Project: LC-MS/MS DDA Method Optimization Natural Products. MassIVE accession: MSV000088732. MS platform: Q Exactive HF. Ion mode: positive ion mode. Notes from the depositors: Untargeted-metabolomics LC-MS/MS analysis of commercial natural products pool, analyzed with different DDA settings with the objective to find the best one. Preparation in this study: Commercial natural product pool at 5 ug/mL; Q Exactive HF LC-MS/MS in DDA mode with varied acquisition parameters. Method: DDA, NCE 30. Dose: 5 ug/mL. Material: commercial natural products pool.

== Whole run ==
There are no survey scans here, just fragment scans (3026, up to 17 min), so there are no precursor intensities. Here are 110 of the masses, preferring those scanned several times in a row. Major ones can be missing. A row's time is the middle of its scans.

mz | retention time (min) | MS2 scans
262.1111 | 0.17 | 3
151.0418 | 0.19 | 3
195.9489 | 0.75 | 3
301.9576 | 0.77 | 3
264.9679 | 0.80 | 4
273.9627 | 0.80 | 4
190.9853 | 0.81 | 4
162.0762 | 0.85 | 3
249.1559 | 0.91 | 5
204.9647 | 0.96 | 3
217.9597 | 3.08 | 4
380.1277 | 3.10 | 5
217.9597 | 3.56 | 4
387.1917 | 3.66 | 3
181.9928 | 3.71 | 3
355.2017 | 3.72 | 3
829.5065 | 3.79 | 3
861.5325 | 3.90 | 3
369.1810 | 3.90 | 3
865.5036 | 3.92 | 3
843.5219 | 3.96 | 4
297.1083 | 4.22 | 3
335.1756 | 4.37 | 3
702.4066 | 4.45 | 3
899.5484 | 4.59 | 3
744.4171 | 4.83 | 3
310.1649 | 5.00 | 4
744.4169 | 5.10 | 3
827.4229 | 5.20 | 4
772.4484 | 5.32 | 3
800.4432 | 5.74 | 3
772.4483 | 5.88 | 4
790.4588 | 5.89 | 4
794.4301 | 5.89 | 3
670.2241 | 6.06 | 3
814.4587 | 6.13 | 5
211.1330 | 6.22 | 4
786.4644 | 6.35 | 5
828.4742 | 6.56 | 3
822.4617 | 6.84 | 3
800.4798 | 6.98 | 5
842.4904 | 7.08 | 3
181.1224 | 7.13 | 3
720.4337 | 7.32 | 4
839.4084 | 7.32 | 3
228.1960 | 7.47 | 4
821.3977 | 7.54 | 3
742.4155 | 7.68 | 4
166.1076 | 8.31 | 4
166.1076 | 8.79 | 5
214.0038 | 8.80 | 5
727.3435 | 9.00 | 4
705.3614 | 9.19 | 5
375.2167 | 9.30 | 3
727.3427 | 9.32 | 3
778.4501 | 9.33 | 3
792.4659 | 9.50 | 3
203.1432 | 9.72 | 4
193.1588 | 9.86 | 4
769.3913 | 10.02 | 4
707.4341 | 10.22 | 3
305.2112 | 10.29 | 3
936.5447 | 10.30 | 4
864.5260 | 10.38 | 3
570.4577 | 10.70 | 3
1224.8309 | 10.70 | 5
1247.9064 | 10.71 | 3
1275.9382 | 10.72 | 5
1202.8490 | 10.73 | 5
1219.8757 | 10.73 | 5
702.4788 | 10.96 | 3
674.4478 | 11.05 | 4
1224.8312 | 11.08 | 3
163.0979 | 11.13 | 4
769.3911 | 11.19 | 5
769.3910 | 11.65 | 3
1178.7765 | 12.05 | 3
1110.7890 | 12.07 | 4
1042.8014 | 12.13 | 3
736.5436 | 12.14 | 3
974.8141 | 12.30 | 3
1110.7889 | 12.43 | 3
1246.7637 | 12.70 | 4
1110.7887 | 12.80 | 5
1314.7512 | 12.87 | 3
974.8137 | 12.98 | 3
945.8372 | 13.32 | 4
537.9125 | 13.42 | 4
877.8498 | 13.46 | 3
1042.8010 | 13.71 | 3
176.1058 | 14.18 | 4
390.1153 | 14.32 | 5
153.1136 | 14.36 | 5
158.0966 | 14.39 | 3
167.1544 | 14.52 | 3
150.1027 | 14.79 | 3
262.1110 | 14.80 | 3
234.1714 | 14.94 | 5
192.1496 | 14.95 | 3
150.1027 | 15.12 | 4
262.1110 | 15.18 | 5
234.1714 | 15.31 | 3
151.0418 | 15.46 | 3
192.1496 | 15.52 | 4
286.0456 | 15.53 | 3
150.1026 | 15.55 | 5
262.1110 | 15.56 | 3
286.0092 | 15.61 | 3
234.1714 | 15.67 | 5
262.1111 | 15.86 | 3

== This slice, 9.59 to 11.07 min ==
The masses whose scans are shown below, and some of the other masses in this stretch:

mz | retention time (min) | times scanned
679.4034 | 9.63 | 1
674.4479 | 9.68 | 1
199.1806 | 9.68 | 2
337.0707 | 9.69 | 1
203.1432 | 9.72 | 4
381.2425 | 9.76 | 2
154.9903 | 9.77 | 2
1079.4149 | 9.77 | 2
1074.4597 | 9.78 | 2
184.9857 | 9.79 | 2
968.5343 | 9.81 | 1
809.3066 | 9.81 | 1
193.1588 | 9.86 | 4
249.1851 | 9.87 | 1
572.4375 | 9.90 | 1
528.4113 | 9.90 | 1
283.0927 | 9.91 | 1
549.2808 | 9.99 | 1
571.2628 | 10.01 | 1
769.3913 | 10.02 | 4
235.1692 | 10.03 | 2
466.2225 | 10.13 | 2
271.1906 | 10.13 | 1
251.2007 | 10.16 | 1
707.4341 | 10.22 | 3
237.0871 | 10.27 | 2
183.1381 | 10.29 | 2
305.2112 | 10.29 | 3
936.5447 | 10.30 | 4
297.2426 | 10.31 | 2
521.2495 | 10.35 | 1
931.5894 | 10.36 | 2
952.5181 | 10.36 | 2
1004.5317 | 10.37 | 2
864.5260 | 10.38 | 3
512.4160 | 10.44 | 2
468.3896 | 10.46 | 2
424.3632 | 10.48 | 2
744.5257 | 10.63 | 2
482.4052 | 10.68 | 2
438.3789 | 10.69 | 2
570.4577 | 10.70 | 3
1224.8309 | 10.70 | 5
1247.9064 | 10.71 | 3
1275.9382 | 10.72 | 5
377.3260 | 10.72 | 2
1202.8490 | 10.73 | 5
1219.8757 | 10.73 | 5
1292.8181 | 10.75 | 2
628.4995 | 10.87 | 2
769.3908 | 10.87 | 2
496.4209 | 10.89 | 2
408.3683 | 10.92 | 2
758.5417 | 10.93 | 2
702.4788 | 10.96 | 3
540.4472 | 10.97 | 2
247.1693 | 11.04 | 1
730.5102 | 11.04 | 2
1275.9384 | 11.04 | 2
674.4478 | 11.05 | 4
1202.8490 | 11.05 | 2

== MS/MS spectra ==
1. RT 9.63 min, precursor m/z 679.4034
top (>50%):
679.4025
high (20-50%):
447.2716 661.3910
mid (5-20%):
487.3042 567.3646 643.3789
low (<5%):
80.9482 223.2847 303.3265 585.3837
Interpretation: Tentatively Monensin B, COC(C(C)C(=O)O)C(C)C1OC2(CCC(C)(C3CCC(C)(C4OC(C5OC(O)(CO)C(C)CC5C)CC4C)O3)O2)CC(O)C1C or a related isomer (C35H60O11, [M+Na]+). Class: Fatty Acyls.
Peaks:
447.2716: C24H40NaO6+
487.3042: C27H44NaO6+
661.3910: C35H58NaO10+ loss of H2O
679.4025: C35H60NaO11+ (precursor)
Structure candidates for C35H60O11 [M+Na]+, most likely first:
Monensin B, COC(C(C)C(=O)O)C(C)C1OC2(CCC(C)(C3CCC(C)(C4OC(C5OC(O)(CO)C(C)CC5C)CC4C)O3)O2)CC(O)C1C, p=0.25
none of these, p=0.75

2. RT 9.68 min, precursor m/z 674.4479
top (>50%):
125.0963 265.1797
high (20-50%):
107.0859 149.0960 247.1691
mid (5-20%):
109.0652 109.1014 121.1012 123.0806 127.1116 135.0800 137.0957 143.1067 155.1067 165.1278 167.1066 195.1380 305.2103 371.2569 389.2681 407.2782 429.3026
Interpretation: Appears at about the same time as scan 1, and together they fit one molecule, C35H60O11, as [M+Na]+ there and [M+NH4]+ here. Tentatively Monensin B, COC(C(C)C(=O)O)C(C)C1OC2(CCC(C)(C3CCC(C)(C4OC(C5OC(O)(CO)C(C)CC5C)CC4C)O3)O2)CC(O)C1C or a related isomer (C35H60O11, [M+NH4]+). Class: Fatty Acyls.
Peaks:
107.0859: C8H11+
109.0652: C7H9O+
109.1014: C8H13+
121.1012: C9H13+
123.0806: C8H11O+
125.0963: C8H13O+
127.1116: C8H15O+
135.0800: C9H11O+
137.0957: C9H13O+
143.1067: C8H15O2+
149.0960: C10H13O+
155.1067: C9H15O2+
165.1278: C11H17O+
167.1066: C10H15O2+
195.1380: C12H19O2+
247.1691: C16H23O2+
265.1797: C16H25O3+
Structure candidates for C35H60O11 [M+NH4]+, most likely first:
Monensin B, COC(C(C)C(=O)O)C(C)C1OC2(CCC(C)(C3CCC(C)(C4OC(C5OC(O)(CO)C(C)CC5C)CC4C)O3)O2)CC(O)C1C, p=0.24
CCC1(C2OC(C3OC(O)(CO)C(C)CC3C)CC2C)CCC(C2(C)CCC3(CC(O)C(C)C(C(C)C(O)C(C)C(=O)O)O3)O2)O1, p=0.05
none of these, p=0.71

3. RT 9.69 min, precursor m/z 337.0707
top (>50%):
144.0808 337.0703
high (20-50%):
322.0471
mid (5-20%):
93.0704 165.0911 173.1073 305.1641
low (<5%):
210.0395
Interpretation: Fragments with one fitting formula: 173.1073 C11H13N2+, 144.0808 C10H10N+, 93.0704 C7H9+. Formula candidates: C11H17N2O8S+, score 0.13.

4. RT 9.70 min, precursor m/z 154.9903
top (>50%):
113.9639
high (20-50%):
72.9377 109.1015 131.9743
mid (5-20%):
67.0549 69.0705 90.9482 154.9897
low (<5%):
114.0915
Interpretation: Likely inorganic or metal-containing ion.

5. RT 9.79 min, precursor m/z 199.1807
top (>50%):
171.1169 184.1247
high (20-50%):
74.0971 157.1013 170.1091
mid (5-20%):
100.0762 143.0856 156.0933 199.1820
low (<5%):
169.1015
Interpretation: Best ion formula, uncertain: C11H23N2O+.

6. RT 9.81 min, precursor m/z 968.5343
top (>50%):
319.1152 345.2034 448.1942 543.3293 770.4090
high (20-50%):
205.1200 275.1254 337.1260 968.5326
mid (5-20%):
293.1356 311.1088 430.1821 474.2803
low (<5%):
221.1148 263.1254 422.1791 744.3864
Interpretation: [M+Na]+ of C51H79NO15, probably COC(CC1CCC(C)C(O)(C(=O)C(=O)N2CCCCC2C(=O)OC(CC(=O)C(C)C=C(C)C(O)C(OC)C(=O)C(C)CC(C)C=CC=O)C(C)CC2CCC(O)C(OC)C2)O1)C(C)=CC=O. Class: Carboxylic acids and derivatives.
Peaks:
205.1200: C11H18NaO2+
275.1254: C14H20NaO4+
293.1356: C14H22NaO5+
319.1152: C15H20NaO6+
337.1260: C15H22NaO7+
345.2034: C19H30NaO4+
422.1791: C19H29NNaO8+
448.1942: C21H31NNaO8+
474.2803: C34H36NO+
543.3293: C30H48NaO7+
770.4090: C40H61NNaO12+
968.5326: C51H79NNaO15+ (precursor)
Structure candidates for C51H79NO15 [M+Na]+, most likely first:
COC(CC1CCC(C)C(O)(C(=O)C(=O)N2CCCCC2C(=O)OC(CC(=O)C(C)C=C(C)C(O)C(OC)C(=O)C(C)CC(C)C=CC=O)C(C)CC2CCC(O)C(OC)C2)O1)C(C)=CC=O, p=0.70
none of these, p=0.30

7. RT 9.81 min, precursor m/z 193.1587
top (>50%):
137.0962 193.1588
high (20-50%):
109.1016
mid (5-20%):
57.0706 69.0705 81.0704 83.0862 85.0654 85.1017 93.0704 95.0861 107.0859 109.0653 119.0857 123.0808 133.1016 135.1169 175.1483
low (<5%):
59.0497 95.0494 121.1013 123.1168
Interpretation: Level 3: related to the [M+H-H2O]+ ion of 2,4,7,9-Tetramethyl-5-decyne-4,7-diol, CC(C)CC(C)(O)C#CC(C)(O)CC(C)C, with -CH4 (-16.0313 Da). Ion formula C13H21O+. Treat the relationship as a lead only.
Peaks:
57.0706: C4H9+
59.0497: C3H7O+
69.0705: C5H9+
81.0704: C6H9+
83.0862: C6H11+
85.0654: C5H9O+
85.1017: C6H13+
93.0704: C7H9+
95.0494: C6H7O+ loss of C7H14
95.0861: C7H11+ loss of C6H10O
107.0859: C8H11+ loss of C5H10O
109.0653: C7H9O+ loss of C6H12
109.1016: C8H13+ loss of C5H8O
119.0857: C9H11+ loss of C4H10O
121.1013: C9H13+ loss of C4H8O
123.0808: C8H11O+ loss of C5H10
123.1168: C9H15+ loss of C4H6O
133.1016: C10H13+ loss of C3H8O
135.1169: C10H15+ loss of C3H6O
137.0962: C9H13O+ loss of C4H8
175.1483: C13H19+ loss of H2O
193.1588: C13H21O+ (precursor)

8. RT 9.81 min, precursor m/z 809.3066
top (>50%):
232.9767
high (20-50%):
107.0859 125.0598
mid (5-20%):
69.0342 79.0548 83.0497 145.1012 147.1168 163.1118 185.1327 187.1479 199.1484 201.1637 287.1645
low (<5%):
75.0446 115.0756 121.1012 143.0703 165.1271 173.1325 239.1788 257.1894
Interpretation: Tentatively CCc1c(Cl)c(O)c(Cl)c(O)c1C(=O)OC1C(C)OC(OCC2=CC=CCC(O)C(C)=CC(CC)C=C(C)C=C(C)C3CC(OC2=O)C(C)O3)C(OC)C1O or a related isomer (C41H54Cl2O12, [M+H]+).
Peaks:
69.0342: C4H5O+
75.0446: C3H7O2+
79.0548: C6H7+
83.0497: C5H7O+
107.0859: C8H11+
115.0756: C6H11O2+
125.0598: C7H9O2+
143.0703: C7H11O3+
145.1012: C11H13+
147.1168: C11H15+
163.1118: C11H15O+
185.1327: C14H17+
187.1479: C14H19+
199.1484: C15H19+
201.1637: C15H21+
232.9767: C9H7Cl2O3+
239.1788: C18H23+
257.1894: C18H25O+
287.1645: C18H23O3+

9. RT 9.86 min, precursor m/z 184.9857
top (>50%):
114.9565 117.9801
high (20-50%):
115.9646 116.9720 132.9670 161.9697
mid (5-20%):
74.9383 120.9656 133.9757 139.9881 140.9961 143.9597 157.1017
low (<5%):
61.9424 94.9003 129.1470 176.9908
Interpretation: Likely inorganic or metal-containing ion.

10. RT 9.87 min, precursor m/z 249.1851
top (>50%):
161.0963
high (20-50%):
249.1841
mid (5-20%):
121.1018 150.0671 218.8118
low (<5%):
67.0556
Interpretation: Likely formula C16H24O2 ([M+H]+, ion C16H25O2+).
Peaks:
121.1018: C9H13+
150.0671: C9H10O2+•
161.0963: C11H13O+ loss of C5H12O
249.1841: C16H25O2+ (precursor)
Structure candidates for C16H24O2 [M+H]+, most likely first:
2,5-bis(2-methylbutan-2-yl)cyclohexa-2,5-diene-1,4-dione, CCC(C)(C)C1=CC(=O)C(C(C)(C)CC)=CC1=O, p=0.24
none of these, p=0.76

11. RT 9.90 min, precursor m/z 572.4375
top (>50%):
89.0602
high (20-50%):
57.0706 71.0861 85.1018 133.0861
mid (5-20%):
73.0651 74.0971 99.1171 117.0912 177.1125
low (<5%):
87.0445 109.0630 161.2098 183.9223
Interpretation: Tentatively CCCCCCCCCCOCCOCCOCCOCCOCCOCCOCCOCCOCCO or a related isomer (C28H58O10, [M+NH4]+). Class: Organooxygen compounds.
Peaks:
57.0706: C4H9+
71.0861: C5H11+
73.0651: C4H9O+
85.1018: C6H13+
87.0445: C4H7O2+
89.0602: C4H9O2+
99.1171: C7H15+
117.0912: C6H13O2+
133.0861: C6H13O3+
177.1125: C8H17O4+

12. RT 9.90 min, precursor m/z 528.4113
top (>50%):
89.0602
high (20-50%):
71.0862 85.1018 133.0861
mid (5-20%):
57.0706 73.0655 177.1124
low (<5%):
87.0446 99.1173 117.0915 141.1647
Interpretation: [M+NH4]+ of C26H54O9; probably CCCCCCCCCCOCCOCCOCCOCCOCCOCCOCCOCCO or a near isomer. Class: Organooxygen compounds.
Peaks:
57.0706: C4H9+
71.0862: C5H11+
73.0655: C4H9O+
85.1018: C6H13+
87.0446: C4H7O2+
89.0602: C4H9O2+
117.0915: C6H13O2+
133.0861: C6H13O3+
177.1124: C8H17O4+

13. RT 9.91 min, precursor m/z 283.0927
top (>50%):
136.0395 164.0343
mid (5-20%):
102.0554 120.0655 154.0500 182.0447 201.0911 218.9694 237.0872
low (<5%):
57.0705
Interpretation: Tentatively N-(3-formamido-2-hydroxybenzoyl)-l-threonine, CC(O)C(NC(=O)c1cccc(NC=O)c1O)C(=O)O or a related isomer (C12H14N2O6, [M+H]+). Class: Benzene and substituted derivatives.
Peaks:
102.0554: C4H8NO2+
120.0655: C4H10NO3+
136.0395: C7H6NO2+
154.0500: C7H8NO3+
164.0343: C8H6NO3+
182.0447: C8H8NO4+
237.0872: C11H13N2O4+ loss of CH2O2
Structure candidates for C12H14N2O6 [M+H]+, most likely first:
N-(3-formamido-2-hydroxybenzoyl)-l-threonine, CC(O)C(NC(=O)c1cccc(NC=O)c1O)C(=O)O, p=0.29
COC(=O)C(CO)NC(=O)c1cccc(NC=O)c1O, p=0.05
CC(OC(=O)c1cccc(NC=O)c1O)C(N)C(=O)O (in silico), p=0.04
none of these, p=0.62

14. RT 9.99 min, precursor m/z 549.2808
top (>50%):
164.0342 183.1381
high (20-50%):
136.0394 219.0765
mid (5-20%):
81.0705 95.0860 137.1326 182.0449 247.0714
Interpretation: [M+H]+ of Antimycin A (C28H40N2O9); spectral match. CCCCCCC1C(=O)OC(C)C(NC(=O)c2cccc(NC=O)c2O)C(=O)OC(C)C1OC(=O)CC(C)C. Compound class: Organic acids and derivatives / Carboxylic acids and derivatives.
Peaks:
81.0705: C6H9+
95.0860: C7H11+
136.0394: C7H6NO2+ (piece *c1cccc(NC=O)c1O)
137.1326: C10H17+
164.0342: C8H6NO3+ (piece *C(=O)c1cccc(NC=O)c1O)
182.0449: C8H8NO4+
183.1381: C11H19O2+
219.0765: C11H11N2O3+
247.0714: C12H11N2O4+

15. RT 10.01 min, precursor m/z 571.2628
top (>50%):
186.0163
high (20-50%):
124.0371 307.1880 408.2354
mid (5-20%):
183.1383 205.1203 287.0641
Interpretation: Comes out with scan 14, and together they fit one molecule, C28H40N2O9, as [M+H]+ there and [M+Na]+ here. Formula C28H40N2O9, ion [M+Na]+. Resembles Antimycin A (C1(=O)OC(C)C(NC(=O)c2cccc(NC=O)c2O)C(=O)OC(C)C(OC(=O)CC(C)C)C1CCCCCC) but not peak for peak; possibly an isomer. Compound class: Organic acids and derivatives > Carboxylic acids and derivatives.
Peaks:
124.0371: C4H7NNaO2+
183.1383: C11H19O2+
186.0163: C8H5NNaO3+
205.1203: C11H18NaO2+
287.0641: C12H12N2NaO5+
307.1880: C16H28NaO4+
408.2354: C20H35NNaO6+

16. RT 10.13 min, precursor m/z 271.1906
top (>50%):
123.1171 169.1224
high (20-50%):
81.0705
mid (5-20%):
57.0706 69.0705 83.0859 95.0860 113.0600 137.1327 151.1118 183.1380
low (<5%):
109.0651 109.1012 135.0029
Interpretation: Likely formula C15H26O4 ([M+H]+, ion C15H27O4+).
Peaks:
57.0706: C4H9+
69.0705: C5H9+
81.0705: C6H9+
83.0859: C6H11+
95.0860: C7H11+
109.0651: C7H9O+
113.0600: C6H9O2+
123.1171: C9H15+
137.1327: C10H17+
151.1118: C10H15O+
169.1224: C10H17O2+
183.1380: C11H19O2+ loss of C4H8O2

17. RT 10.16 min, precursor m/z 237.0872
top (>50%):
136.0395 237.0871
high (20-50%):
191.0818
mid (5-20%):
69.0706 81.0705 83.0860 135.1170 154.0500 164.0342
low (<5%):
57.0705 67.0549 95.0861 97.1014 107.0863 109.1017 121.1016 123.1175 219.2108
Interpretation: Ion formula C11H13N2O4+; adduct and structure open.
Peaks:
57.0705: C4H9+
69.0706: C5H9+
81.0705: C6H9+
95.0861: C7H11+
121.1016: C9H13+
136.0395: C7H6NO2+
154.0500: C7H8NO3+ loss of C4H5NO
164.0342: C8H6NO3+ loss of C3H7NO
191.0818: C10H11N2O2+ loss of CH2O2
237.0871: C11H13N2O4+ (precursor)

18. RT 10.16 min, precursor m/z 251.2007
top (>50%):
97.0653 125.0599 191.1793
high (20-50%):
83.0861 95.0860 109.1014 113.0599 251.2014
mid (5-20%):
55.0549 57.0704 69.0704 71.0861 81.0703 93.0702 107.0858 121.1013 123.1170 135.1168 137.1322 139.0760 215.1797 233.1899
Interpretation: Level 3: C16H26O2 | [M+H]+ | Sclareolide or isomer | CC1(C)CCCC2(C)C1CCC1(C)OC(=O)CC12. Compound class: Organoheterocyclic compounds / Naphthofurans.
Peaks:
55.0549: C4H7+
57.0704: C4H9+
69.0704: C5H9+
81.0703: C6H9+
83.0861: C6H11+
93.0702: C7H9+
95.0860: C7H11+
97.0653: C6H9O+
107.0858: C8H11+
109.1014: C8H13+
121.1013: C9H13+
123.1170: C9H15+
135.1168: C10H15+
137.1322: C10H17+
139.0760: C8H11O2+
191.1793: C14H23+ loss of C2H4O2
215.1797: C16H23+ loss of 2 H2O
233.1899: C16H25O+ loss of H2O
251.2014: C16H27O2+ (precursor)

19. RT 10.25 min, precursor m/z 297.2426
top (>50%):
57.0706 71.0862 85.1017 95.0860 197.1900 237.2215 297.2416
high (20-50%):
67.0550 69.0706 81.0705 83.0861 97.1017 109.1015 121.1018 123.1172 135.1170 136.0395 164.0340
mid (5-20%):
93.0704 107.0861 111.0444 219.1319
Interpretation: Ion formula C18H33O3+; adduct and structure open.
Peaks:
57.0706: C4H9+
67.0550: C5H7+
69.0706: C5H9+
71.0862: C5H11+
81.0705: C6H9+
83.0861: C6H11+
85.1017: C6H13+
93.0704: C7H9+
95.0860: C7H11+
97.1017: C7H13+
107.0861: C8H11+
109.1015: C8H13+
111.0444: C6H7O2+
121.1018: C9H13+
123.1172: C9H15+
135.1170: C10H15+
197.1900: C13H25O+
237.2215: C16H29O+ loss of C2H4O2
297.2416: C18H33O3+ (precursor)

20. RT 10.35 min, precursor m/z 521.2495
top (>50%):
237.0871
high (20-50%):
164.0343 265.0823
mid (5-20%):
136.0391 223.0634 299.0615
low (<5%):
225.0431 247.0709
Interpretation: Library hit: Antimycin A3; C26H36N2O9; [M+H]+; CCCCC1C(=O)OC(C)C(NC(=O)c2cccc(NC=O)c2O)C(=O)OC(C)C1OC(=O)CC(C)C. (Benzenoids > Benzene and substituted derivatives).
Peaks:
136.0391: C7H6NO2+ (piece *c1cccc(NC=O)c1O)
164.0343: C8H6NO3+ (piece *C(=O)c1cccc(NC=O)c1O)
237.0871: C11H13N2O4+
247.0709: C12H11N2O4+
265.0823: C12H13N2O5+

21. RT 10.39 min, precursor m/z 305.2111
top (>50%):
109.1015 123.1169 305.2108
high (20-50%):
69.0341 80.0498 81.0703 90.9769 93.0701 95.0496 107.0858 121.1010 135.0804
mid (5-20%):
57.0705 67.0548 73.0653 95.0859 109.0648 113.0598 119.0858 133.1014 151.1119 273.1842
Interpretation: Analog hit: Allethrin | C=CCC1=C(C)C(OC(=O)C2C(C=C(C)C)C2(C)C)CC1=O | [M+H]+ | delta +2.0157 | +H2. So [M+H]+ of C19H28O3. Treat the relationship as a lead only.
Peaks:
67.0548: C5H7+
81.0703: C6H9+
93.0701: C7H9+
95.0496: C6H7O+
95.0859: C7H11+
107.0858: C8H11+
109.0648: C7H9O+
109.1015: C8H13+
113.0598: C6H9O2+
119.0858: C9H11+
121.1010: C9H13+
123.1169: C9H15+
133.1014: C10H13+
135.0804: C9H11O+
151.1119: C10H15O+
305.2108: C19H29O3+ (precursor)

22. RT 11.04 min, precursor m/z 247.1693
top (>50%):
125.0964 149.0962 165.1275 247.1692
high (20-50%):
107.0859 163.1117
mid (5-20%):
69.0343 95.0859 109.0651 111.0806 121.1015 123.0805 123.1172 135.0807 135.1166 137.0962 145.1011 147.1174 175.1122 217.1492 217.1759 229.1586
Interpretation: Ion formula C16H23O2+; adduct and structure open. May be an in-source fragment.
Peaks:
69.0343: C4H5O+
95.0859: C7H11+
107.0859: C8H11+
109.0651: C7H9O+
111.0806: C7H11O+
121.1015: C9H13+
123.0805: C8H11O+
123.1172: C9H15+
125.0964: C8H13O+
135.0807: C9H11O+
135.1166: C10H15+
137.0962: C9H13O+
145.1011: C11H13+
147.1174: C11H15+
149.0962: C10H13O+ loss of C6H10O
163.1117: C11H15O+ loss of C5H8O
165.1275: C11H17O+ loss of C5H6O
175.1122: C12H15O+ loss of C4H8O
229.1586: C16H21O+ loss of H2O
247.1692: C16H23O2+ (precursor)

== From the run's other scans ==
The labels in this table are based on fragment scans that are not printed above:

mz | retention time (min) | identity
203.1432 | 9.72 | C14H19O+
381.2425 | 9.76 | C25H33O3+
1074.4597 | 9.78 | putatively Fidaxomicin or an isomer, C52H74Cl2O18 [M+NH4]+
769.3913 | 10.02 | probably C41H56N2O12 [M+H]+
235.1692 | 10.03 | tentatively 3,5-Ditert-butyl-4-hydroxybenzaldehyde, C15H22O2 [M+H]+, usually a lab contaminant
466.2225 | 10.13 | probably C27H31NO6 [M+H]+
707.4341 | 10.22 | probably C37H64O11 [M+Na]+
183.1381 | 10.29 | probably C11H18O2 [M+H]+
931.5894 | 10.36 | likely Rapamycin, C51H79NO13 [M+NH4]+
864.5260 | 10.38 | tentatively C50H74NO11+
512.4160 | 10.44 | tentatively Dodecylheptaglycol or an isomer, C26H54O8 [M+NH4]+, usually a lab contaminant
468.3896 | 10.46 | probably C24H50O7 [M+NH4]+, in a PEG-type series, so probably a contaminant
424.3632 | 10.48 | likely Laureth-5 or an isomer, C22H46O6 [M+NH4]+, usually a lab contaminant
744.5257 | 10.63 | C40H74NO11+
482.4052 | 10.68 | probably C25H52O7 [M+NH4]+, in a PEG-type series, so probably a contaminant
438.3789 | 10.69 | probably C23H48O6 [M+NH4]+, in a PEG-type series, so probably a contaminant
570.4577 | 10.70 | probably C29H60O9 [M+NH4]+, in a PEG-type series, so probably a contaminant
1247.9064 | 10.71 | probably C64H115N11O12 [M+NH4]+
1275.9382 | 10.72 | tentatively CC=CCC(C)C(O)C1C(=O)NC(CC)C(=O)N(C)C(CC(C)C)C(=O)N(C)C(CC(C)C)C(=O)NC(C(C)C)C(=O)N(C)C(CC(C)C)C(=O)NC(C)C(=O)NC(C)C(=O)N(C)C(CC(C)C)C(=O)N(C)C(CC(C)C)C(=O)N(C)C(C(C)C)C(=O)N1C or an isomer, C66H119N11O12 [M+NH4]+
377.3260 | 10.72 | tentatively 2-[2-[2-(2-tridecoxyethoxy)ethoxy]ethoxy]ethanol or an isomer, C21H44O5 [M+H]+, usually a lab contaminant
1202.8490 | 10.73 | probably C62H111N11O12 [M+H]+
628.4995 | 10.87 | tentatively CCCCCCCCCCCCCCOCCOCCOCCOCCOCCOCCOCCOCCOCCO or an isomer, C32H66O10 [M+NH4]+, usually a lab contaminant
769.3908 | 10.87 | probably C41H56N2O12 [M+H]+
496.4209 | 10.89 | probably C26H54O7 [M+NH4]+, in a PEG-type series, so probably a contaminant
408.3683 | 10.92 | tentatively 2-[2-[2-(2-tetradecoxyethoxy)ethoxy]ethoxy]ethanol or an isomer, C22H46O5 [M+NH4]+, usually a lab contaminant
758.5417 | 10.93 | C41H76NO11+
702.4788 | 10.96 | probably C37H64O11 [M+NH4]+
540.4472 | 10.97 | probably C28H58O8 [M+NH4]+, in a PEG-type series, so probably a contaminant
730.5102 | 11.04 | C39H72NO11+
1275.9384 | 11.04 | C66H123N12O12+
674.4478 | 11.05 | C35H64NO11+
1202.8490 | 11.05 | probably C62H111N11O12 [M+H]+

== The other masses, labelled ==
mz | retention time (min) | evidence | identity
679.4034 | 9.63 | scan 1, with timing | probably [M+Na]+ of the molecule that gives 674.4479 (tentatively Monensin B or an isomer)
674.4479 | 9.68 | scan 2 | tentatively Monensin B or an isomer, C35H60O11 [M+NH4]+
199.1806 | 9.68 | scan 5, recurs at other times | tentatively C11H23N2O+ (perhaps background, or a peak's tail)
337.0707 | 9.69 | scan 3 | unknown
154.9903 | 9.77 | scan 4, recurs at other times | probably an inorganic or metal-containing ion (perhaps background, or a peak's tail)
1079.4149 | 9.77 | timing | probably [M+Na]+ of the molecule that gives 1074.4597 (putatively Fidaxomicin or an isomer)
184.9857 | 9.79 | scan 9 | probably an inorganic or metal-containing ion
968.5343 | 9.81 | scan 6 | likely COC(CC1CCC(C)C(O)(C(=O)C(=O)N2CCCCC2C(=O)OC(CC(=O)C(C)C=C(C)C(O)C(OC)C(=O)C(C)CC(C)C=CC=O)C(C)CC2CCC(O)C(OC)C2)O1)C(C)=CC=O, C51H79NO15 [M+Na]+
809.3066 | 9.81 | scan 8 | tentatively CCc1c(Cl)c(O)c(Cl)c(O)c1C(=O)OC1C(C)OC(OCC2=CC=CCC(O)C(C)=CC(CC)C=C(C)C=C(C)C3CC(OC2=O)C(C)O3)C(OC)C1O or an isomer, C41H54Cl2O12 [M+H]+
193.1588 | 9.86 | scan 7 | C13H21O+
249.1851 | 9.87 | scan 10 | probably C16H24O2 [M+H]+
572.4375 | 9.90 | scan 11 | tentatively CCCCCCCCCCOCCOCCOCCOCCOCCOCCOCCOCCOCCO or an isomer, C28H58O10 [M+NH4]+, usually a lab contaminant
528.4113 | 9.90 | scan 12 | likely CCCCCCCCCCOCCOCCOCCOCCOCCOCCOCCOCCO or an isomer, C26H54O9 [M+NH4]+, usually a lab contaminant
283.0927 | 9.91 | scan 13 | tentatively N-(3-formamido-2-hydroxybenzoyl)-l-threonine or an isomer, C12H14N2O6 [M+H]+
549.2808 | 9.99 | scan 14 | putatively Antimycin A, C28H40N2O9 [M+H]+
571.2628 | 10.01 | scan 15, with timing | probably [M+Na]+ of the molecule that gives 549.2808 (putatively Antimycin A)
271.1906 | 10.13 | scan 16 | probably C15H26O4 [M+H]+
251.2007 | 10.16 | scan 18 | tentatively Sclareolide or an isomer, C16H26O2 [M+H]+
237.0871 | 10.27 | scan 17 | C11H13N2O4+
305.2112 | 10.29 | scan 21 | probably C19H28O3 [M+H]+
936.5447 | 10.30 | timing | probably [M+Na]+ of the molecule that gives 931.5894 (likely Rapamycin)
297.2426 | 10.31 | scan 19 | C18H33O3+
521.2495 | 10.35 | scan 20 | putatively Antimycin A3, C26H36N2O9 [M+H]+
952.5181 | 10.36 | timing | probably [M+K]+ of the molecule that gives 931.5894 (likely Rapamycin)
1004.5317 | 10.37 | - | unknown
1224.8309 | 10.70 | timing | probably [M+Na]+ of the molecule that gives 1202.8490 (C62H111N11O12)
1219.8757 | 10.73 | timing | probably [M+NH4]+ of the molecule that gives 1202.8490 (C62H111N11O12)
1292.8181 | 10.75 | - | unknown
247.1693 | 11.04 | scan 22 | C16H23O2+

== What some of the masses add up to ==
- At 9.68 min, 2 masses probably come from one molecule, tentatively Monensin B or an isomer (C35H60O11): 674.4479 [M+NH4]+ and 679.4034 [M+Na]+.
- At 9.78 min, 2 masses probably come from one molecule, putatively Fidaxomicin or an isomer (C52H74Cl2O18): 1074.4597 [M+NH4]+ and 1079.4149 [M+Na]+.
- At 9.99 min, 2 masses probably come from one molecule, putatively Antimycin A (C28H40N2O9): 549.2808 [M+H]+ and 571.2628 [M+Na]+.
- At 10.36 min, 3 masses probably come from one molecule, likely Rapamycin (C51H79NO13): 931.5894 [M+NH4]+, 936.5447 [M+Na]+ and 952.5181 [M+K]+.
- At 10.73 min, 3 masses probably come from one molecule, C62H111N11O12: 1202.8490 [M+H]+, 1224.8309 [M+Na]+ and 1219.8757 [M+NH4]+.